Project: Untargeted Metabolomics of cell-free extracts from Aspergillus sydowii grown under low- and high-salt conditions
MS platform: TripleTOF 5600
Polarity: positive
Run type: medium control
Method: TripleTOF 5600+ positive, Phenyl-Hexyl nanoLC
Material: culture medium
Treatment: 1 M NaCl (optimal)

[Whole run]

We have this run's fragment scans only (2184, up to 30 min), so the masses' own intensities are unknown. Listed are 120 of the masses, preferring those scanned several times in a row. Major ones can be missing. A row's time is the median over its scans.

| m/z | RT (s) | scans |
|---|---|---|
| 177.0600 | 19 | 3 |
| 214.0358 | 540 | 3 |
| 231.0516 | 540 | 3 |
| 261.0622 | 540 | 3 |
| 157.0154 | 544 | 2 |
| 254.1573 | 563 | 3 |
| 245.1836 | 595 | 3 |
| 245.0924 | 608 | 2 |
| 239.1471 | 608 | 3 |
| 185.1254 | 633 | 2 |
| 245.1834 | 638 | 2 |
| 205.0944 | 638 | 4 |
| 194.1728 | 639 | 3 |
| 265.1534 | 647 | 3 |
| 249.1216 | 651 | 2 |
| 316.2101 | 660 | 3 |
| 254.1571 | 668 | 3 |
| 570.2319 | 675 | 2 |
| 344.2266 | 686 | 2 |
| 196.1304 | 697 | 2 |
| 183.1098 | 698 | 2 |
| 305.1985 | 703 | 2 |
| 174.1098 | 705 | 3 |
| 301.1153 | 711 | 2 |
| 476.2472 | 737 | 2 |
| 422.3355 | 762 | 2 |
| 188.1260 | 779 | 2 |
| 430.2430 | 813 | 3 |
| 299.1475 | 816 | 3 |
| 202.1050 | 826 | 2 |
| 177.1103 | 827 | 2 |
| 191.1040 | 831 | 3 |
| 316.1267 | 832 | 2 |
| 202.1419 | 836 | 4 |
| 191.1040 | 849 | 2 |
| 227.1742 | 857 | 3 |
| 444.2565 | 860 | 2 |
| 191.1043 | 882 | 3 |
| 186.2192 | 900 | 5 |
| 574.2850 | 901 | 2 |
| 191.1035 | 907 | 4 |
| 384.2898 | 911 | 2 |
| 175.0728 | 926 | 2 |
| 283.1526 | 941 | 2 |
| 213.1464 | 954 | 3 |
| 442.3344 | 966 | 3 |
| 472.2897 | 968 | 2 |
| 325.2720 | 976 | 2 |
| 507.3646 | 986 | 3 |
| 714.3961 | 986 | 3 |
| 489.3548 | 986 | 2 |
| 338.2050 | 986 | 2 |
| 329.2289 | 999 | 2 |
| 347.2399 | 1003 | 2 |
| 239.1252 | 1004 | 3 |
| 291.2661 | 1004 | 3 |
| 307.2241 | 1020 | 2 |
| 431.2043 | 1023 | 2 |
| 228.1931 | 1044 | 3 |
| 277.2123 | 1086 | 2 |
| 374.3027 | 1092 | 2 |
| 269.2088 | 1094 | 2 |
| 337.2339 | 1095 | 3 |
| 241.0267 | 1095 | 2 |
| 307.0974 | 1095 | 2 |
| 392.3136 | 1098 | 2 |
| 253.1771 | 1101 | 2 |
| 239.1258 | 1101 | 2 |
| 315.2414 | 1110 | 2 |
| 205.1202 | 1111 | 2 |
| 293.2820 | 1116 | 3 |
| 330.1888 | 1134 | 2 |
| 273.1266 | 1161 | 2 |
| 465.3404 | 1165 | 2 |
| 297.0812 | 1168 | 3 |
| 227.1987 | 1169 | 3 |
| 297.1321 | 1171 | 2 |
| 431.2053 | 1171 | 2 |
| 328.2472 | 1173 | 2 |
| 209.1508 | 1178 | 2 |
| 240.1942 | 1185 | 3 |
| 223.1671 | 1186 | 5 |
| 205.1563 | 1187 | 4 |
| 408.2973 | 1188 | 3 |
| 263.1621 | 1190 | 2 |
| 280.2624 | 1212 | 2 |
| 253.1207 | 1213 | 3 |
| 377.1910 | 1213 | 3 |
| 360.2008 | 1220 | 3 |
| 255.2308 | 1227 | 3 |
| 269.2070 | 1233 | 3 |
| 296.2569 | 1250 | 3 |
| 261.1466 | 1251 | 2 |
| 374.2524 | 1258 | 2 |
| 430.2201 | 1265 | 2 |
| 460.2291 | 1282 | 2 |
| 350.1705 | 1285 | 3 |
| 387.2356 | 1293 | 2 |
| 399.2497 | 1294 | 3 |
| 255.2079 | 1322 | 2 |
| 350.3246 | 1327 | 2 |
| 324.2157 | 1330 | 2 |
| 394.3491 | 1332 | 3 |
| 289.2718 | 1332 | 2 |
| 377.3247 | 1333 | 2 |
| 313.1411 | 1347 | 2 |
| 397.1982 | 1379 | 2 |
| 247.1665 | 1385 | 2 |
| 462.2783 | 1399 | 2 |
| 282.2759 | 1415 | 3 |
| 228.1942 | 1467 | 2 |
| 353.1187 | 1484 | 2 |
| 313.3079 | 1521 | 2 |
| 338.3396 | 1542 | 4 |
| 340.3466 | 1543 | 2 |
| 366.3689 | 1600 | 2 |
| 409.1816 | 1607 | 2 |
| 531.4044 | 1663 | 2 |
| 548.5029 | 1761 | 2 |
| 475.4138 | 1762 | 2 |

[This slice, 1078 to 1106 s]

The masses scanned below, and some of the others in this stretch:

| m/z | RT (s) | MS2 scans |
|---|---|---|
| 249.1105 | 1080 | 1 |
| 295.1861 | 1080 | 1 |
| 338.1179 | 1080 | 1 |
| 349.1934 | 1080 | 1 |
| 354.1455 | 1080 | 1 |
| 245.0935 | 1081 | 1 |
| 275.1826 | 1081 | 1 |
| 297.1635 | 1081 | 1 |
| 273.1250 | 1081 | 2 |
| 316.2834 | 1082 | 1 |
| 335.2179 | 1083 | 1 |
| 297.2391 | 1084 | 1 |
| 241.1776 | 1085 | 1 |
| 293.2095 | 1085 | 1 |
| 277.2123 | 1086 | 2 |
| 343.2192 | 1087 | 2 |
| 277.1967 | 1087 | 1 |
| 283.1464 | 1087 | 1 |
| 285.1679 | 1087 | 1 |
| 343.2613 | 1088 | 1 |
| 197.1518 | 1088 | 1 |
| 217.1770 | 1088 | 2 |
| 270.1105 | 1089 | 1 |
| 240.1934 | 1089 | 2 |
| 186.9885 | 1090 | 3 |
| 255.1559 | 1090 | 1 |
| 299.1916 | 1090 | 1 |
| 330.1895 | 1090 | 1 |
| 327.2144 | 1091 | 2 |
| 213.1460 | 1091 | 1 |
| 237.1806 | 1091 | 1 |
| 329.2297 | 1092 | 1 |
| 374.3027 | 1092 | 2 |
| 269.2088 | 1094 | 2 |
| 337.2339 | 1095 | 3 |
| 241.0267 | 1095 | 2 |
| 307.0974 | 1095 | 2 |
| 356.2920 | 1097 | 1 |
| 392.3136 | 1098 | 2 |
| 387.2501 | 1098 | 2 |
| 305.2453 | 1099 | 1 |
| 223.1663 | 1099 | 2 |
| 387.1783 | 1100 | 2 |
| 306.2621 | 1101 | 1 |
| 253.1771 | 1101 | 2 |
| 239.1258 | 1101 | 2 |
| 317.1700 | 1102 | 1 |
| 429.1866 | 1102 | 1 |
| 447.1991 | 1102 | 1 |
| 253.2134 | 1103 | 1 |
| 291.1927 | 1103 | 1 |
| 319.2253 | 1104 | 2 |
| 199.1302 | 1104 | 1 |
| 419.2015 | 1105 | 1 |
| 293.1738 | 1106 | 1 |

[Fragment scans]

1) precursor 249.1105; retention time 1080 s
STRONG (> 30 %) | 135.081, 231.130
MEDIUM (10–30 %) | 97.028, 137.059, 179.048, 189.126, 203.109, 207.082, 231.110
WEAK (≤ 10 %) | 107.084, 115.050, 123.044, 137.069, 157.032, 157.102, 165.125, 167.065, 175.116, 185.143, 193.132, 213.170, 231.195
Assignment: Tentative composition C14H17O4+. Estimated probability 0.74.
Peak formulas, by exact mass: m/z 97.028 C5H5O2+ | m/z 107.084 C8H11+ | m/z 123.044 C7H7O2+ | m/z 135.081 C9H11O+ | m/z 137.059 C8H9O2+ | m/z 157.102 C12H13+ | m/z 203.109 C13H15O2+

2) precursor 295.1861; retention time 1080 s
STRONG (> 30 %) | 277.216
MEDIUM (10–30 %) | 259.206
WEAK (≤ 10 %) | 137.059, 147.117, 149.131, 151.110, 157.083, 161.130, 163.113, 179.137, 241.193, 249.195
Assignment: Tentative composition C17H27O4+. This scan alone may not settle the call. Some main peaks are unassigned, so the spectrum may be mixed.

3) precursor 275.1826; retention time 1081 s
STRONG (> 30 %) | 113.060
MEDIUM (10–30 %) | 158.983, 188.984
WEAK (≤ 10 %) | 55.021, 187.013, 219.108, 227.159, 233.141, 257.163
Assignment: Tentative formulas, best first: C14H27O5+, score 0.14. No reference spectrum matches.

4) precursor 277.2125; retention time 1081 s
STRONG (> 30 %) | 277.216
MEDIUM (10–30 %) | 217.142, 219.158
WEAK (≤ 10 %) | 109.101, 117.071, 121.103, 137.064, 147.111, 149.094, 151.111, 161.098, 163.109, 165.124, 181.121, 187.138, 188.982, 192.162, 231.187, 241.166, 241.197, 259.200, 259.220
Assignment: Formula: undetermined. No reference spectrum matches.

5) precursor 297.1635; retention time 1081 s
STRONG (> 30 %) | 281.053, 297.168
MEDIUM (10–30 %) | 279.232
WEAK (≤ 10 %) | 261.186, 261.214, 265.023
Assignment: Reads as siloxane background ion. Estimated probability 0.95.

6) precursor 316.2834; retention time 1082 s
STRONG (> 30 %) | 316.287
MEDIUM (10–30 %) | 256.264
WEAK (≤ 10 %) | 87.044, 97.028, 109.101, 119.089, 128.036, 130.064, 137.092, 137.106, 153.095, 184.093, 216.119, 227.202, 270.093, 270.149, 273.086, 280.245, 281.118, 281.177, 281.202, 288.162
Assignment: Neutral losses: C2H4O2 to 256.264. Fragments with one fitting formula: 87.044 C4H7O2+. Formula: undetermined. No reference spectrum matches.

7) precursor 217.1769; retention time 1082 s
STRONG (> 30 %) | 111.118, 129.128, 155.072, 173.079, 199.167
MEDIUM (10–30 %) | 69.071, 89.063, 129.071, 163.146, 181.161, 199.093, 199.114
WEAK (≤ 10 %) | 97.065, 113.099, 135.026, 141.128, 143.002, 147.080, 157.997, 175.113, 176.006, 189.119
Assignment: C12H25O3+; most likely C12H24O3 as [M+H]+. No structure assigned. Estimated probability 0.92.
Peak formulas, by exact mass: m/z 69.071 C5H9+ | m/z 97.065 C6H9O+ | m/z 111.118 C8H15+ | m/z 129.128 C8H17O+ | m/z 141.128 C9H17O+ | m/z 181.161 C12H21O+
Ranked candidates for C12H24O3 [M+H]+: CC(C)C(=O)OCC(C)(C)C(O)C(C)C 0.19 | 3-hydroxy-2,4,4-trimethylpentyl 2-methylpropanoate, CC(C)C(=O)OCC(C)C(O)C(C)(C)C 0.03 | Propanoic acid, 2-methyl-, 2-ethyl-3-hydroxyhexyl ester, CCCC(O)C(CC)COC(=O)C(C)C 0.03 | something else 0.75

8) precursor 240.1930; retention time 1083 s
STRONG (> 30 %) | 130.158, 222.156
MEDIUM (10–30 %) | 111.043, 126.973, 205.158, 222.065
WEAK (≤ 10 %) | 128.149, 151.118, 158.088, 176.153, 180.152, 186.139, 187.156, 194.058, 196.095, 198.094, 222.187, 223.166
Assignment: Neutral losses: H2O + NH3 to 205.158. Fragments with one fitting formula: 130.158 C8H20N+. Formula: undetermined. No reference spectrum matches.

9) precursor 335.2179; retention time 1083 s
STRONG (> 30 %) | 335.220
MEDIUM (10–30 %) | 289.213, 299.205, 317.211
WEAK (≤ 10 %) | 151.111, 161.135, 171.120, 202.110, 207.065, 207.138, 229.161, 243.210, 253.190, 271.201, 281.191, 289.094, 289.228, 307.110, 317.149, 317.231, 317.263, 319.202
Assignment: C20H31O4+; most likely C20H30O4 as [M+H]+. No structure assigned. Estimated probability 0.75.
Peak formulas, by exact mass: m/z 151.111 C10H15O+ | m/z 161.135 C12H17+ | m/z 207.065 C11H11O4+ | m/z 207.138 C13H19O2+ | m/z 229.161 C16H21O+ | m/z 243.210 C18H27+ | m/z 281.191 C20H25O+ | m/z 299.205 C20H27O2+ | m/z 317.211 C20H29O3+ | m/z 335.220 C20H31O4+ precursor

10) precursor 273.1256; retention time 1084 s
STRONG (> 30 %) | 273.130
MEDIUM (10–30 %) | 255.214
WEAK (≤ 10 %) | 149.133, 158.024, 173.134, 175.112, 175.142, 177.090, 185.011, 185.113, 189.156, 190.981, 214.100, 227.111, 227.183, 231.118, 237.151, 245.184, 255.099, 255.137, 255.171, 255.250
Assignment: Neutral losses: HCl to 237.151, C2H2O to 231.118. Fragments with one fitting formula: 173.134 C13H17+, 149.133 C11H17+. Formula: undetermined. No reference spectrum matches.

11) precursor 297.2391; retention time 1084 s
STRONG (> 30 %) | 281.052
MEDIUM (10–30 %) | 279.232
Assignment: Reads as siloxane background ion. This scan alone may not settle the call. Estimated probability 0.89.

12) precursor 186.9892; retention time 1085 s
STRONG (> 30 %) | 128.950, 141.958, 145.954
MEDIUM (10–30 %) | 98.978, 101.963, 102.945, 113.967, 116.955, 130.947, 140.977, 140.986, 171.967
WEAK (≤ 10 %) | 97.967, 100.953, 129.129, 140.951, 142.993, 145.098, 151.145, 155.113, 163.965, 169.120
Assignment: Reads as inorganic or metal-containing ion. Estimated probability 0.80.

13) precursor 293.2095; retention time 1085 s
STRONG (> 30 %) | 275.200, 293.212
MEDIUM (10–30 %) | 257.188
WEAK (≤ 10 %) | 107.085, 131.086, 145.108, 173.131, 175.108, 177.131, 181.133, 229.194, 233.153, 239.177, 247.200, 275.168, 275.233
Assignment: C18H29O3+; most likely C18H28O3 as [M+H]+. No structure assigned. Estimated probability 0.87.
Peak formulas, by exact mass: m/z 131.086 C10H11+ | m/z 229.194 C17H25+ | m/z 257.188 C18H25O+ | m/z 275.200 C18H27O2+ | m/z 293.212 C18H29O3+ precursor

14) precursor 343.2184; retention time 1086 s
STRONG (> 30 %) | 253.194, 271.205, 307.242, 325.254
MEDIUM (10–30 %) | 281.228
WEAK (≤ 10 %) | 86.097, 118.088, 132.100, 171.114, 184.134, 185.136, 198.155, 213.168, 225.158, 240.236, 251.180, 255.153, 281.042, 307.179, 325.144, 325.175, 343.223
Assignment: Fragments with one fitting formula: 118.088 C5H12NO2+, 86.097 C5H12N+. Formula: undetermined. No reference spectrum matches.

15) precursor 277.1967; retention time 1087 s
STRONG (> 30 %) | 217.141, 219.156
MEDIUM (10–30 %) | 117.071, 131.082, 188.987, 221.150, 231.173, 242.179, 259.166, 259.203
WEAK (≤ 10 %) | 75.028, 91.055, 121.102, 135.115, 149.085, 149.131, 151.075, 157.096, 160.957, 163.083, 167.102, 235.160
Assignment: Fragments with one fitting formula: 121.102 C9H13+, 91.055 C7H7+. Formula: undetermined. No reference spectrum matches.

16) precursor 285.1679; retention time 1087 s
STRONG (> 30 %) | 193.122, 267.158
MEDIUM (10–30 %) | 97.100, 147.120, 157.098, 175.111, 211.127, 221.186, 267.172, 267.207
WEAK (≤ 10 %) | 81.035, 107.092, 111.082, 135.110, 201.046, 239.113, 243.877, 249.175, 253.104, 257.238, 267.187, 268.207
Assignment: Tentative composition C15H25O5+. Estimated probability 0.60.
Peak formulas, by exact mass: m/z 81.035 C5H5O+ | m/z 97.100 C7H13+ | m/z 111.082 C7H11O+ | m/z 175.111 C12H15O+ | m/z 193.122 C12H17O2+ | m/z 267.158 C15H23O4+
Ranked candidates for C15H24O5 [M+H]+: CCC=CCC1C(=O)CCC1CC(=O)OCC(O)CO 0.19 | COC(=O)C(CCC1(C)C(O)C=CCC1C)C(=O)OC 0.04 | something else 0.77

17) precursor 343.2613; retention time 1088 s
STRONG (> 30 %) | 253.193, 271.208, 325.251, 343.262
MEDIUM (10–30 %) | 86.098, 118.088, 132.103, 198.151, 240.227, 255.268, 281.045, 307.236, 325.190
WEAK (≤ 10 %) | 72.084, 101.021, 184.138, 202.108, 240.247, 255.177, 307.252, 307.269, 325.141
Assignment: Fragments with one fitting formula: 118.088 C5H12NO2+, 86.098 C5H12N+. Formula: undetermined. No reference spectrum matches.

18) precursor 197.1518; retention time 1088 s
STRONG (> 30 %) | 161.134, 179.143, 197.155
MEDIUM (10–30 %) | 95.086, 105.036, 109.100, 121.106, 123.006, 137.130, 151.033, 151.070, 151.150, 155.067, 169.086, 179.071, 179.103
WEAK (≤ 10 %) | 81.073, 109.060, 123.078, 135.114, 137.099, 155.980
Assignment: Ion formula C12H21O2+; adduct and structure open.

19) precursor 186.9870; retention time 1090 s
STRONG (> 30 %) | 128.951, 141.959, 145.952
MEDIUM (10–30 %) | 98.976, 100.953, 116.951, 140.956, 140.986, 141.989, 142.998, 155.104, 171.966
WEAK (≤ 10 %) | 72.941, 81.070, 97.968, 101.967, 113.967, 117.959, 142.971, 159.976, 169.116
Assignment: Reads as inorganic or metal-containing ion. Estimated probability 0.80.

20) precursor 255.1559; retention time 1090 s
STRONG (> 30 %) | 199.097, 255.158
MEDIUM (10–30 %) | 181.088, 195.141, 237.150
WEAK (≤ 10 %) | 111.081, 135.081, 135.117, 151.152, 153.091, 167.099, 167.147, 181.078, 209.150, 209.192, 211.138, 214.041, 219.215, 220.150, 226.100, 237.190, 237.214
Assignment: C14H23O4+; most likely C14H22O4 as [M+H]+. No structure assigned. This scan alone may not settle the call. Estimated probability 0.89.
Peak formulas, by exact mass: m/z 111.081 C7H11O+ | m/z 135.081 C9H11O+ | m/z 135.117 C10H15+ | m/z 153.091 C9H13O2+ | m/z 181.088 C10H13O3+ | m/z 195.141 C12H19O2+ | m/z 199.097 C10H15O4+ | m/z 237.150 C14H21O3+ | m/z 255.158 C14H23O4+ precursor
Ranked candidates for C14H22O4 [M+H]+: dibutyl hex-3-ynedioate, CCCCOC(=O)CC#CCC(=O)OCCCC 0.06 | dibutyl 2,3-dimethylidenebutanedioate, C=C(C(=C)C(=O)OCCCC)C(=O)OCCCC 0.05 | something else 0.89

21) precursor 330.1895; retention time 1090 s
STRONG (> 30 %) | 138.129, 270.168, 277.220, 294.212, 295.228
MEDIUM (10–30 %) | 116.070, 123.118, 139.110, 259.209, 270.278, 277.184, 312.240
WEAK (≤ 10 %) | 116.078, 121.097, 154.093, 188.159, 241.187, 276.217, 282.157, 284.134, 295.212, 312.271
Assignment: Tentative composition C16H28NO6+.

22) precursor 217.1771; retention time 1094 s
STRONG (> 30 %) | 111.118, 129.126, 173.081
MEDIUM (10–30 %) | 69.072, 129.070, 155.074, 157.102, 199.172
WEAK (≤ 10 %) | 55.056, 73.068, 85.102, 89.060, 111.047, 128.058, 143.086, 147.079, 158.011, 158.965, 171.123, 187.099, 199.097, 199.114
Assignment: Tentative composition C12H25O3+. Another ion of the same compound would help confirm this.

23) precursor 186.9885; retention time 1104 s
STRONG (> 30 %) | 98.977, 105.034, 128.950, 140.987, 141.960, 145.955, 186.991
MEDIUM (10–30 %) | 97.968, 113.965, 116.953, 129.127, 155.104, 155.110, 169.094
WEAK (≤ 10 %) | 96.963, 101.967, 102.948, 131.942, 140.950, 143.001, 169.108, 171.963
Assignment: Reads as inorganic or metal-containing ion. Estimated probability 0.80.

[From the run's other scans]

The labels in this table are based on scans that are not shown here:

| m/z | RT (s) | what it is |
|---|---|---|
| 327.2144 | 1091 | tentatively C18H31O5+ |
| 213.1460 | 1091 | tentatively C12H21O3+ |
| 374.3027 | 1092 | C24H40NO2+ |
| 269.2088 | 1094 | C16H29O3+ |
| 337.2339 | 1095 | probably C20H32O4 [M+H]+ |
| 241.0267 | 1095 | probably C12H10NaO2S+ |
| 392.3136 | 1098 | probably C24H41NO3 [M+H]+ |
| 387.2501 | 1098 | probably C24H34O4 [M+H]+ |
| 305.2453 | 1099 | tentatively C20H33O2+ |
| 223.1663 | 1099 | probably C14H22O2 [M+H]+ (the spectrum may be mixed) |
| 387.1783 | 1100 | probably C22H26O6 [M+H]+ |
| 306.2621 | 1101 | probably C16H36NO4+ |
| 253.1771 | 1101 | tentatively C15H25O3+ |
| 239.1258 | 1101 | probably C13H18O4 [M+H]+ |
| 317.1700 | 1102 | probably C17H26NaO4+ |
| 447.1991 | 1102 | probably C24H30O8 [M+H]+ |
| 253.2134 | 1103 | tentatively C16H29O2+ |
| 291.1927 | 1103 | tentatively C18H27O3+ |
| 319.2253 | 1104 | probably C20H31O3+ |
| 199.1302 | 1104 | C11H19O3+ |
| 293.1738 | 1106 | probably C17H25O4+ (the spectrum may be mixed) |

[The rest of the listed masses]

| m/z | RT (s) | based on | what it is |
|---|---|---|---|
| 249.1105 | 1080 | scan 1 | tentatively C14H17O4+ |
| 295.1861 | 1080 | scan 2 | tentatively C17H27O4+ (the spectrum may be mixed) |
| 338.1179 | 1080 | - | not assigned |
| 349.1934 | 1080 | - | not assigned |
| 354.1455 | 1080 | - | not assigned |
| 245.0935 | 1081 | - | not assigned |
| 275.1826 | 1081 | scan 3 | not assigned |
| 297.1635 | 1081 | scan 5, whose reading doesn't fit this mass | not assigned |
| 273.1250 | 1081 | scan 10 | not assigned |
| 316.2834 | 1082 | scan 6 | not assigned |
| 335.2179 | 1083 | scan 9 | probably C20H30O4 [M+H]+ |
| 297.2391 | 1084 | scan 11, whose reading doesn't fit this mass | not assigned |
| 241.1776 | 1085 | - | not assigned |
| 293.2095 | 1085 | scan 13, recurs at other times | probably C18H28O3 [M+H]+ (perhaps background, or a peak's tail) |
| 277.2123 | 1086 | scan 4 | not assigned |
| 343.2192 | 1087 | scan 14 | not assigned |
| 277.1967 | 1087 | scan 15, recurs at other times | not assigned (perhaps background, or a peak's tail) |
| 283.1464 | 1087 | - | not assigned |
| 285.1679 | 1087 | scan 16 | tentatively C15H25O5+ |
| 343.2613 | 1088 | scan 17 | not assigned |
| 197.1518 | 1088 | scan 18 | probably C12H21O2+ |
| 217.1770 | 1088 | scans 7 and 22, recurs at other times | probably C12H24O3 [M+H]+ (perhaps background, or a peak's tail) |
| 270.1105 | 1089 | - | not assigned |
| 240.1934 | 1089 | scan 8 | not assigned |
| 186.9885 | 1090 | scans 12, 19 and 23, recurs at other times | probably an inorganic or metal-containing ion (perhaps background, or a peak's tail) |
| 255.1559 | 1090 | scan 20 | probably C14H22O4 [M+H]+ |
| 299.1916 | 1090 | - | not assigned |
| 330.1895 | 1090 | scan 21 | tentatively C16H28NO6+ |
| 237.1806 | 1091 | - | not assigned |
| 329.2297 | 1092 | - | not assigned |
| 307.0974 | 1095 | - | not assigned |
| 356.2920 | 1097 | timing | probably [M+H-2H2O]+ of the molecule that gives 392.3136 (C24H41NO3) |
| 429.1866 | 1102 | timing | probably [M+H-H2O]+ of the molecule that gives 447.1991 (C24H30O8) |
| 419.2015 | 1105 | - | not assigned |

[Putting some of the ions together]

- At 1098 s, 2 masses probably come from one molecule, C24H41NO3: 392.3136 [M+H]+ and 356.2920 [M+H-2H2O]+.
- At 1102 s, 2 masses probably come from one molecule, C24H30O8: 447.1991 [M+H]+ and 429.1866 [M+H-H2O]+.